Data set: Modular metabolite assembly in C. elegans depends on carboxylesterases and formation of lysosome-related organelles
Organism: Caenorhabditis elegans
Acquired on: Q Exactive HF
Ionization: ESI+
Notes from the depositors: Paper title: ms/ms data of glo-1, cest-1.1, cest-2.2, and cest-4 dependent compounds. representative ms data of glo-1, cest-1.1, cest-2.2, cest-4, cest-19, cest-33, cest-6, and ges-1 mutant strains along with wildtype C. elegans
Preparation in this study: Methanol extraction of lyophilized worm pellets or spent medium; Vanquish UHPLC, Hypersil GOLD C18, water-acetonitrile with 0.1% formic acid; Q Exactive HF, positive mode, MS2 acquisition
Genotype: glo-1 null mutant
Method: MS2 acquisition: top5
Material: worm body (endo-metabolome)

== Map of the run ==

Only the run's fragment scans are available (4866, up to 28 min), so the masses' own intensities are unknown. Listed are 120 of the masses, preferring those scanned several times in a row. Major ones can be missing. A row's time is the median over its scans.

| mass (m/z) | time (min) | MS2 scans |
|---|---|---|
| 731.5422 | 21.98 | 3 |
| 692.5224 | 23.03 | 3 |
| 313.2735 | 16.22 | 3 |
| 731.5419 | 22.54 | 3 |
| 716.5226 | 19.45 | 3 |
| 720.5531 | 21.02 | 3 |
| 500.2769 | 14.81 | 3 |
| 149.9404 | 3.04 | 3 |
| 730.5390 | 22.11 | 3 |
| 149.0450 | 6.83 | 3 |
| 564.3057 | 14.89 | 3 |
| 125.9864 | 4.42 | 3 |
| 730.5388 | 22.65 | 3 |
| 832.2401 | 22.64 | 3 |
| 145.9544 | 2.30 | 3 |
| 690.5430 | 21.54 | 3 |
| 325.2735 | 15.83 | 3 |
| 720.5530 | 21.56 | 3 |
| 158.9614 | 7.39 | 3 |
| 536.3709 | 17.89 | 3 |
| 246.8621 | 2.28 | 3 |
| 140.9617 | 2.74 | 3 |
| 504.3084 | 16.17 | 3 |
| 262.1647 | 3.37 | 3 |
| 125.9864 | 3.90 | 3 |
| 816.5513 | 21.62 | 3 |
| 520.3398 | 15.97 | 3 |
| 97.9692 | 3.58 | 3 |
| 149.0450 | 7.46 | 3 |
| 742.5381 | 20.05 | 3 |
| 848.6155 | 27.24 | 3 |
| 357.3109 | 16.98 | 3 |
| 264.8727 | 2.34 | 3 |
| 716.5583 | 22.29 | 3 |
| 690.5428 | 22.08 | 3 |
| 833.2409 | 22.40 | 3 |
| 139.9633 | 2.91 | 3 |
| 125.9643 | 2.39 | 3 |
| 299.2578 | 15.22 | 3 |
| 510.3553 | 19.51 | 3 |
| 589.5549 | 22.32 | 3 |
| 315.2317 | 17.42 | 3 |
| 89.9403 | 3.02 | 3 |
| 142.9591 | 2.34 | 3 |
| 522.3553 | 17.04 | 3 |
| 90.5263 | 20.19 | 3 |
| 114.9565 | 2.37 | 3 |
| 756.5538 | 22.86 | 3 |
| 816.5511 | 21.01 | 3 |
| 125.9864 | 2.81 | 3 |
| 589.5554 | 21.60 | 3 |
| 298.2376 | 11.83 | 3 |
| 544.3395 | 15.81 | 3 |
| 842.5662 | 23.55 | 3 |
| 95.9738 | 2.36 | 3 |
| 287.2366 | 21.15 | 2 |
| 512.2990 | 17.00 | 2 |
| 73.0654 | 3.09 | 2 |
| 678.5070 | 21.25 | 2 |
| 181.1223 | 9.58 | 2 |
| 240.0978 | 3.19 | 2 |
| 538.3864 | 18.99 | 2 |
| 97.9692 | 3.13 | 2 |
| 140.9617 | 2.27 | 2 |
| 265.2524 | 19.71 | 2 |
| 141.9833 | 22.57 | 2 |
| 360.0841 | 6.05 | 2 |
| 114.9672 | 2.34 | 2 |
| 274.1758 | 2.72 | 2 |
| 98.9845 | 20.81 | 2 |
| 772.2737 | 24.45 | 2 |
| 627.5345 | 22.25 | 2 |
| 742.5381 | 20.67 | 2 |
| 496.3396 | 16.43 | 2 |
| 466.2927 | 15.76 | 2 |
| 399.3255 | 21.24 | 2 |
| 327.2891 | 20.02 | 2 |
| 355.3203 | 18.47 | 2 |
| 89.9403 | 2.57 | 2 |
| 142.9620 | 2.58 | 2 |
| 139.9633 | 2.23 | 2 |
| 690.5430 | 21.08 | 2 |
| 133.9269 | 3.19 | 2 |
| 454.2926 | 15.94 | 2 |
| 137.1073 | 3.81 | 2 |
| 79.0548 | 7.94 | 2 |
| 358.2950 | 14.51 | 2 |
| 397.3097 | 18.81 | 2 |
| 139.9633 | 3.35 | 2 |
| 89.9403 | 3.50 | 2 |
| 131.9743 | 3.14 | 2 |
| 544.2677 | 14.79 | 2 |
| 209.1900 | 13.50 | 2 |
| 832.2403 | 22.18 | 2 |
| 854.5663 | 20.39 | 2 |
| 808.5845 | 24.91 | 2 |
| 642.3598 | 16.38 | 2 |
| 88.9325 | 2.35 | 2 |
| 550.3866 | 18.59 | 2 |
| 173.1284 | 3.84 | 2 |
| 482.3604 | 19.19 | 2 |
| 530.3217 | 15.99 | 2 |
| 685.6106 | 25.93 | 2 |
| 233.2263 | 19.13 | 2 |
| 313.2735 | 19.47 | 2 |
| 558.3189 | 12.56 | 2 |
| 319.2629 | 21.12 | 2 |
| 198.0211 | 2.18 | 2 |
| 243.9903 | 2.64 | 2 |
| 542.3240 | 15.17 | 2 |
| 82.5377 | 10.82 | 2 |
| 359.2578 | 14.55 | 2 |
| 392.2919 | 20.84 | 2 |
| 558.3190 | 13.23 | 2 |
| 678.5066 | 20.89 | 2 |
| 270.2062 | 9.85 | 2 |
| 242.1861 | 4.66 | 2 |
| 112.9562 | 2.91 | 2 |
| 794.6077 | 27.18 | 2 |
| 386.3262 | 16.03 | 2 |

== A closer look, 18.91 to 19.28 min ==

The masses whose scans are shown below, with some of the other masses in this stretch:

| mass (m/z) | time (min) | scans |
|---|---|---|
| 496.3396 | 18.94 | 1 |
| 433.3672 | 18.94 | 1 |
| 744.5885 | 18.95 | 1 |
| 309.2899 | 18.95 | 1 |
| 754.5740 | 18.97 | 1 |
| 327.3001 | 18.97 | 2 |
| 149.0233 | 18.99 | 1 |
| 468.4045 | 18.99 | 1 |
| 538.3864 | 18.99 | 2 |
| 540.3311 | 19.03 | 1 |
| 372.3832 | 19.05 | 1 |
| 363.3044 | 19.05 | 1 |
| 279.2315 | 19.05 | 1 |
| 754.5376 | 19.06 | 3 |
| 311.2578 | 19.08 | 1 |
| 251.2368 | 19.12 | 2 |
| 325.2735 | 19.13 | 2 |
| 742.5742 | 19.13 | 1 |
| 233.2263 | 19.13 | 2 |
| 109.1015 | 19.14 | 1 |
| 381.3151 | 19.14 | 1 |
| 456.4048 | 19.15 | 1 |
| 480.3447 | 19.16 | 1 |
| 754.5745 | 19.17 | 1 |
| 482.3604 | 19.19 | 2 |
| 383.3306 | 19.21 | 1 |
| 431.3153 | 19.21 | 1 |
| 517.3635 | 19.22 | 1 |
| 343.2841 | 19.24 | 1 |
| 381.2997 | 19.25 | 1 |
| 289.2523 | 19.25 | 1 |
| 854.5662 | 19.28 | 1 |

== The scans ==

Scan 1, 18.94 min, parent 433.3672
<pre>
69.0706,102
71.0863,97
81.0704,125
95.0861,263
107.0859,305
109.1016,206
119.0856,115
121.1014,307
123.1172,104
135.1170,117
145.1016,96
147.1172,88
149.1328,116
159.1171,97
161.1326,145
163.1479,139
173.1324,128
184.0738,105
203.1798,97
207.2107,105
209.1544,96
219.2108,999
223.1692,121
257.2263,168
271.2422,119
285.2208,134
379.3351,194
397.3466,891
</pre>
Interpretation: Composition C28H49O3+; not identified further.
Fragment ions:
  271.2422 C20H31+
  219.2108 C16H27+
  209.1544 C13H21O2+
  207.2107 C15H27+
  203.1798 C15H23+
  173.1324 C13H17+
  163.1479 C12H19+
  161.1326 C12H17+
  159.1171 C12H15+
  149.1328 C11H17+
  147.1172 C11H15+
  145.1016 C11H13+
  135.1170 C10H15+
  123.1172 C9H15+
  121.1014 C9H13+
  119.0856 C9H11+
  109.1016 C8H13+
  107.0859 C8H11+
  95.0861 C7H11+
  81.0704 C6H9+
  71.0863 C5H11+
  69.0706 C5H9+

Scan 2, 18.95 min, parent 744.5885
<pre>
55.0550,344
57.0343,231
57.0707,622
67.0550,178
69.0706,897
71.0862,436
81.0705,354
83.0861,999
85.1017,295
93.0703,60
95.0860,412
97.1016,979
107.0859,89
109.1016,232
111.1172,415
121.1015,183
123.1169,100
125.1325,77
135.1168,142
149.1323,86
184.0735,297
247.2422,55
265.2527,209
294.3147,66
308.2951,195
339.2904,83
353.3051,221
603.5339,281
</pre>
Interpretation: Ion C42H83NO7P+, likely [M+H]+ of C42H82NO7P; structure open. Likely class: Glycerophospholipids.
Fragment ions:
  339.2904 C21H39O3+
  308.2951 C20H38NO+
  265.2527 C18H33O+
  247.2422 C18H31+
  184.0735 C5H15NO4P+
  149.1323 C11H17+
  135.1168 C10H15+
  125.1325 C9H17+
  123.1169 C9H15+
  121.1015 C9H13+
  111.1172 C8H15+
  109.1016 C8H13+
  107.0859 C8H11+
  97.1016 C7H13+
  95.0860 C7H11+
  93.0703 C7H9+
  85.1017 C6H13+
  83.0861 C6H11+
  81.0705 C6H9+
  71.0862 C5H11+
  69.0706 C5H9+
  67.0550 C5H7+
  57.0707 C4H9+
  57.0343 C3H5O+
  55.0550 C4H7+

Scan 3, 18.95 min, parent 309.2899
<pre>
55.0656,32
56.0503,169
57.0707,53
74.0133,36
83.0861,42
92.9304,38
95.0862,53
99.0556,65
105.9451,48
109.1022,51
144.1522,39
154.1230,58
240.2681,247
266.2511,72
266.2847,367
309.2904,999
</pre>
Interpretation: Ion formula probably C19H37N2O+.
Fragment ions:
  309.2904 C19H37N2O+ (precursor)
  266.2847 C18H36N+
  154.1230 C9H16NO+
  109.1022 C8H13+
  99.0556 C4H7N2O+
  95.0862 C7H11+
  83.0861 C6H11+
  57.0707 C4H9+
  56.0503 C3H6N+

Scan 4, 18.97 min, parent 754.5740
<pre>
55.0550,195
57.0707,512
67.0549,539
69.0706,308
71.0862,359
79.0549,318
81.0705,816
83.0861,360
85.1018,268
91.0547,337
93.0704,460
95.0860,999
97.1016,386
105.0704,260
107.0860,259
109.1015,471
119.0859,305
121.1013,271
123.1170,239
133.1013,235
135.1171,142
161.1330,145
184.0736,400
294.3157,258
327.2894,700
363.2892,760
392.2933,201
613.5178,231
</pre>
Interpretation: Composition C43H81NO7P+; not identified further. Likely class: Glycerophospholipids.
Fragment ions:
  392.2933 C20H43NO4P+
  294.3157 C20H40N+
  184.0736 C5H15NO4P+
  161.1330 C12H17+
  135.1171 C10H15+
  133.1013 C10H13+
  123.1170 C9H15+
  121.1013 C9H13+
  119.0859 C9H11+
  109.1015 C8H13+
  107.0860 C8H11+
  105.0704 C8H9+
  97.1016 C7H13+
  95.0860 C7H11+
  93.0704 C7H9+
  91.0547 C7H7+
  85.1018 C6H13+
  83.0861 C6H11+
  81.0705 C6H9+
  79.0549 C6H7+
  71.0862 C5H11+
  69.0706 C5H9+
  67.0549 C5H7+
  57.0707 C4H9+
  55.0550 C4H7+

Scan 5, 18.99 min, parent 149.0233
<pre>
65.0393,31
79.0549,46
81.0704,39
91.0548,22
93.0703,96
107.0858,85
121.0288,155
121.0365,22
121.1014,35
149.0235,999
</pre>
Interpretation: Composition C8H5O3+; not identified further.

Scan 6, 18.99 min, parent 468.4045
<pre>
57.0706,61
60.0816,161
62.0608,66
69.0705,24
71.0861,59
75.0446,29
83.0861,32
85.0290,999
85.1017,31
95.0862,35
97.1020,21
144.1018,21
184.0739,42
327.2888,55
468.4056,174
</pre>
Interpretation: A weak lead: CAR 21:1, C28H53NO4, [M+H]+.
Fragment ions:
  468.4056 C28H54NO4+ (precursor)
  85.0290 C4H5O2+
  71.0861 C5H11+
  62.0608 C2H8NO+
  60.0816 C3H10N+
  57.0706 C4H9+

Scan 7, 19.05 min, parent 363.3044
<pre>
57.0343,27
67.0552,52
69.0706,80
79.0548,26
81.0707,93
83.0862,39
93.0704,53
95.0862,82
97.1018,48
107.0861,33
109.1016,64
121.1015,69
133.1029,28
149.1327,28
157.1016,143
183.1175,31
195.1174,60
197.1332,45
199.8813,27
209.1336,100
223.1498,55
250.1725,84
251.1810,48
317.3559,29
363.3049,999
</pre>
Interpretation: Composition C27H39+; not identified further.
Fragment ions:
  363.3049 C27H39+ (precursor)
  251.1810 C19H23+
  250.1725 C19H22+•
  223.1498 C17H19+
  209.1336 C16H17+
  197.1332 C15H17+
  195.1174 C15H15+
  183.1175 C14H15+
  157.1016 C12H13+
  149.1327 C11H17+
  121.1015 C9H13+
  109.1016 C8H13+
  107.0861 C8H11+
  97.1018 C7H13+
  95.0862 C7H11+
  93.0704 C7H9+
  83.0862 C6H11+
  81.0707 C6H9+
  79.0548 C6H7+
  69.0706 C5H9+
  67.0552 C5H7+

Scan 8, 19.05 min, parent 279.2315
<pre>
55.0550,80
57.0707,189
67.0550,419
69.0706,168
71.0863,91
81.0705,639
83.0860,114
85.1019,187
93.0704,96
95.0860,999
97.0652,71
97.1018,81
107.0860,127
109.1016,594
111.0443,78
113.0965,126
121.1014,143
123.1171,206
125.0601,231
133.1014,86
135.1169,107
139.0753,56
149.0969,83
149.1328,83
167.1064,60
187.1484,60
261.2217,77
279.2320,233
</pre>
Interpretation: Composition C18H31O2+; not identified further. Likely class: Fatty Acyls.
Fragment ions:
  279.2320 C18H31O2+ (precursor)
  261.2217 C18H29O+
  167.1064 C10H15O2+
  149.1328 C11H17+
  149.0969 C10H13O+
  139.0753 C8H11O2+
  135.1169 C10H15+
  133.1014 C10H13+
  125.0601 C7H9O2+
  123.1171 C9H15+
  121.1014 C9H13+
  113.0965 C7H13O+
  111.0443 C6H7O2+
  109.1016 C8H13+
  107.0860 C8H11+
  97.1018 C7H13+
  97.0652 C6H9O+
  95.0860 C7H11+
  93.0704 C7H9+
  85.1019 C6H13+
  83.0860 C6H11+
  81.0705 C6H9+
  71.0863 C5H11+
  69.0706 C5H9+
  67.0550 C5H7+
  57.0707 C4H9+
  55.0550 C4H7+

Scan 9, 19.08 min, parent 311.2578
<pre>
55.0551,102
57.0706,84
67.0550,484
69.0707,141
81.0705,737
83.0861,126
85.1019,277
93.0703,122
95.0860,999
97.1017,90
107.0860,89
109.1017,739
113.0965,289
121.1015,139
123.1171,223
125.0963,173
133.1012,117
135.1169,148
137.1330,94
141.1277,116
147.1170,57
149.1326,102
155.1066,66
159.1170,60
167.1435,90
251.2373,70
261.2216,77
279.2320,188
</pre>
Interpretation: Composition C19H35O3+; not identified further. Likely class: Fatty Acyls.
Fragment ions:
  261.2216 C18H29O+
  251.2373 C17H31O+
  167.1435 C11H19O+
  159.1170 C12H15+
  155.1066 C9H15O2+
  149.1326 C11H17+
  147.1170 C11H15+
  141.1277 C9H17O+
  137.1330 C10H17+
  135.1169 C10H15+
  133.1012 C10H13+
  125.0963 C8H13O+
  123.1171 C9H15+
  121.1015 C9H13+
  113.0965 C7H13O+
  109.1017 C8H13+
  107.0860 C8H11+
  97.1017 C7H13+
  95.0860 C7H11+
  93.0703 C7H9+
  85.1019 C6H13+
  83.0861 C6H11+
  81.0705 C6H9+
  69.0707 C5H9+
  67.0550 C5H7+
  57.0706 C4H9+
  55.0551 C4H7+

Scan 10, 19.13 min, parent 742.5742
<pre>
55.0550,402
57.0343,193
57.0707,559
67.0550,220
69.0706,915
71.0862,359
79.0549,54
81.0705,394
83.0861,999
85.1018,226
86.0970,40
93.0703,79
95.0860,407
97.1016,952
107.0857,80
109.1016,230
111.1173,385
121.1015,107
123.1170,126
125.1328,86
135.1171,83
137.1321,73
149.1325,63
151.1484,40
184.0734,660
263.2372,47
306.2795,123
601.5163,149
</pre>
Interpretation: Lipid: PC O-34:3 (C42H80NO7P, [M+H]+). Only the total of carbons and double bonds is known.
Fragment ions:
  306.2795 C20H36NO+
  263.2372 C18H31O+
  184.0734 C5H15NO4P+
  149.1325 C11H17+
  137.1321 C10H17+
  135.1171 C10H15+
  125.1328 C9H17+
  123.1170 C9H15+
  121.1015 C9H13+
  111.1173 C8H15+
  109.1016 C8H13+
  107.0857 C8H11+
  97.1016 C7H13+
  95.0860 C7H11+
  93.0703 C7H9+
  86.0970 C5H12N+
  85.1018 C6H13+
  83.0861 C6H11+
  81.0705 C6H9+
  79.0549 C6H7+
  71.0862 C5H11+
  69.0706 C5H9+
  67.0550 C5H7+
  57.0707 C4H9+
  57.0343 C3H5O+
  55.0550 C4H7+

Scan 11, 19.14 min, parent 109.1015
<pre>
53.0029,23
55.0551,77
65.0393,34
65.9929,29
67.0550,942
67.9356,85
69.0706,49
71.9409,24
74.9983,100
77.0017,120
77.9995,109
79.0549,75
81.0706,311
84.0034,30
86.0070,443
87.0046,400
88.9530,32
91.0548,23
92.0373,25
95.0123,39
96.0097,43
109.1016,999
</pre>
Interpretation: Composition C8H13+; not identified further. Possibly formed in the source.
Fragment ions:
  109.1016 C8H13+ (precursor)
  81.0706 C6H9+
  79.0549 C6H7+
  69.0706 C5H9+
  67.0550 C5H7+
  55.0551 C4H7+

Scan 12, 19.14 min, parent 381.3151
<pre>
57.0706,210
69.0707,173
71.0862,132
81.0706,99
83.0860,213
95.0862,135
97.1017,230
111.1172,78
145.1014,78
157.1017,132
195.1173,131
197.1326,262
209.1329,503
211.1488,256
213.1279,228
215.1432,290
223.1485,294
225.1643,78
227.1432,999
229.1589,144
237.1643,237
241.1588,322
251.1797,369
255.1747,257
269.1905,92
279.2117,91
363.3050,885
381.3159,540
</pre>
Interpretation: Composition C27H41O+; not identified further.
Fragment ions:
  381.3159 C27H41O+ (precursor)
  363.3050 C27H39+
  279.2117 C21H27+
  269.1905 C19H25O+
  255.1747 C18H23O+
  251.1797 C19H23+
  241.1588 C17H21O+
  237.1643 C18H21+
  229.1589 C16H21O+
  227.1432 C16H19O+
  225.1643 C17H21+
  223.1485 C17H19+
  215.1432 C15H19O+
  213.1279 C15H17O+
  211.1488 C16H19+
  209.1329 C16H17+
  197.1326 C15H17+
  195.1173 C15H15+
  157.1017 C12H13+
  145.1014 C11H13+
  111.1172 C8H15+
  97.1017 C7H13+
  95.0862 C7H11+
  83.0860 C6H11+
  81.0706 C6H9+
  71.0862 C5H11+
  69.0707 C5H9+
  57.0706 C4H9+

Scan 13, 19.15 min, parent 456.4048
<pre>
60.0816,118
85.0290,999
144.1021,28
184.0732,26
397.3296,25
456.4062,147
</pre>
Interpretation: Composition C27H54NO4+; not identified further. Likely class: Fatty Acyls.
Fragment ions:
  456.4062 C27H54NO4+ (precursor)
  85.0290 C4H5O2+
  60.0816 C3H10N+

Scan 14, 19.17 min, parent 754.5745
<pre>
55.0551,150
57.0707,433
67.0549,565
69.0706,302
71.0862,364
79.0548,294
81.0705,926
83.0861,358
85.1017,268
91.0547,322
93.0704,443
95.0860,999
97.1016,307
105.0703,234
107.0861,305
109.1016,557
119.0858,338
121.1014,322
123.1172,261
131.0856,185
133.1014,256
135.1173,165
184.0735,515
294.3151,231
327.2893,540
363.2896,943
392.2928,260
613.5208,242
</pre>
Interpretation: Composition C43H81NO7P+; not identified further. Likely class: Glycerophospholipids.
Fragment ions:
  613.5208 C40H69O4+
  392.2928 C20H43NO4P+
  184.0735 C5H15NO4P+
  135.1173 C10H15+
  133.1014 C10H13+
  131.0856 C10H11+
  123.1172 C9H15+
  121.1014 C9H13+
  119.0858 C9H11+
  109.1016 C8H13+
  107.0861 C8H11+
  105.0703 C8H9+
  97.1016 C7H13+
  95.0860 C7H11+
  93.0704 C7H9+
  91.0547 C7H7+
  85.1017 C6H13+
  83.0861 C6H11+
  81.0705 C6H9+
  79.0548 C6H7+
  71.0862 C5H11+
  69.0706 C5H9+
  67.0549 C5H7+
  57.0707 C4H9+
  55.0551 C4H7+

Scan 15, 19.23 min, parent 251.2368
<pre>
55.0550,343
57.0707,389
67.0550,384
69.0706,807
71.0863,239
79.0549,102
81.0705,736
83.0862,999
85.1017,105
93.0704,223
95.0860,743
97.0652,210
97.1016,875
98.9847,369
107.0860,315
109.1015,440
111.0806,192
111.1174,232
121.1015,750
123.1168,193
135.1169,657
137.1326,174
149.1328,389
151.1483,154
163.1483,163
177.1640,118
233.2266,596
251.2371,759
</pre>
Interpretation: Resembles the [M+H-H2O]+ spectrum of FA 18:1 (m/z 265.2526); the precursor differs by -CH2. Ion formula C17H31O+.
Fragment ions:
  251.2371 C17H31O+ (precursor)
  233.2266 C17H29+
  177.1640 C13H21+
  163.1483 C12H19+
  151.1483 C11H19+
  149.1328 C11H17+
  137.1326 C10H17+
  135.1169 C10H15+
  123.1168 C9H15+
  121.1015 C9H13+
  111.1174 C8H15+
  111.0806 C7H11O+
  109.1015 C8H13+
  107.0860 C8H11+
  97.1016 C7H13+
  97.0652 C6H9O+
  95.0860 C7H11+
  93.0704 C7H9+
  85.1017 C6H13+
  83.0862 C6H11+
  81.0705 C6H9+
  79.0549 C6H7+
  71.0863 C5H11+
  69.0706 C5H9+
  67.0550 C5H7+
  57.0707 C4H9+
  55.0550 C4H7+

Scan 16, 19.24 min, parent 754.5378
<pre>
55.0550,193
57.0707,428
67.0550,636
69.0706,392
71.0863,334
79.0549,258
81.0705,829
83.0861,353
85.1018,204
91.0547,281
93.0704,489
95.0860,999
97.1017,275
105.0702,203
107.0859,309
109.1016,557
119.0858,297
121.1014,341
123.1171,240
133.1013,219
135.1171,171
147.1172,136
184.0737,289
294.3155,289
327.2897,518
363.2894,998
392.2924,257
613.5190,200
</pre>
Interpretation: Composition C42H77NO8P+; not identified further. Likely class: Glycerophospholipids.
Fragment ions:
  392.2924 C24H40O4+•
  327.2897 C20H39O3+
  184.0737 C5H15NO4P+
  147.1172 C11H15+
  135.1171 C10H15+
  133.1013 C10H13+
  123.1171 C9H15+
  121.1014 C9H13+
  119.0858 C9H11+
  109.1016 C8H13+
  107.0859 C8H11+
  105.0702 C8H9+
  97.1017 C7H13+
  95.0860 C7H11+
  93.0704 C7H9+
  91.0547 C7H7+
  85.1018 C6H13+
  83.0861 C6H11+
  81.0705 C6H9+
  79.0549 C6H7+
  71.0863 C5H11+
  69.0706 C5H9+
  67.0550 C5H7+
  57.0707 C4H9+
  55.0550 C4H7+

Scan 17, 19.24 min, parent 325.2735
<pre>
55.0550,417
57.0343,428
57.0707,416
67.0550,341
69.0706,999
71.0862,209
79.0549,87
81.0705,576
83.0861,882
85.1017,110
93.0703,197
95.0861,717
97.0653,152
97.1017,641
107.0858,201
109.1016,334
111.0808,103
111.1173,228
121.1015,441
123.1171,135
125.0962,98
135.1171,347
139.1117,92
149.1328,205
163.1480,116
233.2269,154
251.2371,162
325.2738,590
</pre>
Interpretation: Composition C20H37O3+; not identified further. Likely class: Glycerolipids.
Fragment ions:
  325.2738 C20H37O3+ (precursor)
  251.2371 C17H31O+
  233.2269 C17H29+
  163.1480 C12H19+
  149.1328 C11H17+
  139.1117 C9H15O+
  135.1171 C10H15+
  125.0962 C8H13O+
  123.1171 C9H15+
  121.1015 C9H13+
  111.1173 C8H15+
  111.0808 C7H11O+
  109.1016 C8H13+
  107.0858 C8H11+
  97.1017 C7H13+
  97.0653 C6H9O+
  95.0861 C7H11+
  93.0703 C7H9+
  85.1017 C6H13+
  83.0861 C6H11+
  81.0705 C6H9+
  79.0549 C6H7+
  71.0862 C5H11+
  69.0706 C5H9+
  67.0550 C5H7+
  57.0707 C4H9+
  57.0343 C3H5O+
  55.0550 C4H7+

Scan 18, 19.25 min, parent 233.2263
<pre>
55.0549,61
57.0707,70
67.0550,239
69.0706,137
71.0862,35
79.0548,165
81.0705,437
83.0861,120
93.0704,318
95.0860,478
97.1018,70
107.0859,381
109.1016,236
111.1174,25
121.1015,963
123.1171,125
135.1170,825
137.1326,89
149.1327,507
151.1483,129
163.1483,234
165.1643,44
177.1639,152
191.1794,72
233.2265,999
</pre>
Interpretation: Composition C17H29+; not identified further.
Fragment ions:
  233.2265 C17H29+ (precursor)
  191.1794 C14H23+
  177.1639 C13H21+
  165.1643 C12H21+
  163.1483 C12H19+
  151.1483 C11H19+
  149.1327 C11H17+
  137.1326 C10H17+
  135.1170 C10H15+
  123.1171 C9H15+
  121.1015 C9H13+
  109.1016 C8H13+
  107.0859 C8H11+
  97.1018 C7H13+
  95.0860 C7H11+
  93.0704 C7H9+
  83.0861 C6H11+
  81.0705 C6H9+
  79.0548 C6H7+
  69.0706 C5H9+
  67.0550 C5H7+
  57.0707 C4H9+
  55.0549 C4H7+

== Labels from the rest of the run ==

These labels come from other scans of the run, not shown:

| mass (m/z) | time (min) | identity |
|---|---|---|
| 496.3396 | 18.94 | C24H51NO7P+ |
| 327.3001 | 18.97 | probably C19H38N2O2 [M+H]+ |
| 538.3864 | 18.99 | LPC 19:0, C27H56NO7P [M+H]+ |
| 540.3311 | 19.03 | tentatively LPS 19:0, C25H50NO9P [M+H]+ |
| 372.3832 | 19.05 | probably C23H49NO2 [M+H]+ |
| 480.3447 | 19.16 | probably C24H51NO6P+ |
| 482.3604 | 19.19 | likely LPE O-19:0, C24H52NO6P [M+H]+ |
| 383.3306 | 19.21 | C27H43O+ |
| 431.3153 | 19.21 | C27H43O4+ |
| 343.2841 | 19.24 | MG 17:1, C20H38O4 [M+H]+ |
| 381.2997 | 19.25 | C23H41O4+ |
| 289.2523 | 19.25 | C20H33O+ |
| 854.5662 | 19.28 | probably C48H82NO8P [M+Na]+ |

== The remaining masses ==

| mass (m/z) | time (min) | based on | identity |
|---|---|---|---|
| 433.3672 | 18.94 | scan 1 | C28H49O3+ |
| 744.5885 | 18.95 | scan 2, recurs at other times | probably C42H82NO7P [M+H]+ (perhaps background, or a peak's tail) |
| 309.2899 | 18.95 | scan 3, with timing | probably [M+H-H2O]+ of the molecule that gives 327.3001 (C19H38N2O2) |
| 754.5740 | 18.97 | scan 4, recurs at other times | C43H81NO7P+ (perhaps background, or a peak's tail) |
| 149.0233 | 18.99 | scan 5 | probably C8H5O3+ |
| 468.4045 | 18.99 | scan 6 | tentatively CAR 21:1, C28H53NO4 [M+H]+ |
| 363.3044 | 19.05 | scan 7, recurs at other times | C27H39+ (perhaps background, or a peak's tail) |
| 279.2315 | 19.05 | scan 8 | C18H31O2+ |
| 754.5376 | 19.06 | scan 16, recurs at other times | C42H77NO8P+ (perhaps background, or a peak's tail) |
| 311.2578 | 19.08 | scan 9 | C19H35O3+ |
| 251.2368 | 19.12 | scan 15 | C17H31O+ |
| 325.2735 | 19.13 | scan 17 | C20H37O3+ |
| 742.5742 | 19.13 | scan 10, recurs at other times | PC O-34:3, C42H80NO7P [M+H]+ (perhaps background, or a peak's tail) |
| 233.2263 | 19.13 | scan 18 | C17H29+ |
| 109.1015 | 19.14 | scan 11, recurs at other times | C8H13+ (perhaps background, or a peak's tail) |
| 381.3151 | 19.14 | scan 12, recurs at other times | C27H41O+ (perhaps background, or a peak's tail) |
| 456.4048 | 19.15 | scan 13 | C27H54NO4+ |
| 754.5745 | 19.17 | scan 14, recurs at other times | C43H81NO7P+ (perhaps background, or a peak's tail) |
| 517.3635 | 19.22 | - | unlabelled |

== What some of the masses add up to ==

- At 18.97 min, 2 masses probably come from one molecule, C19H38N2O2: 327.3001 [M+H]+ and 309.2899 [M+H-H2O]+.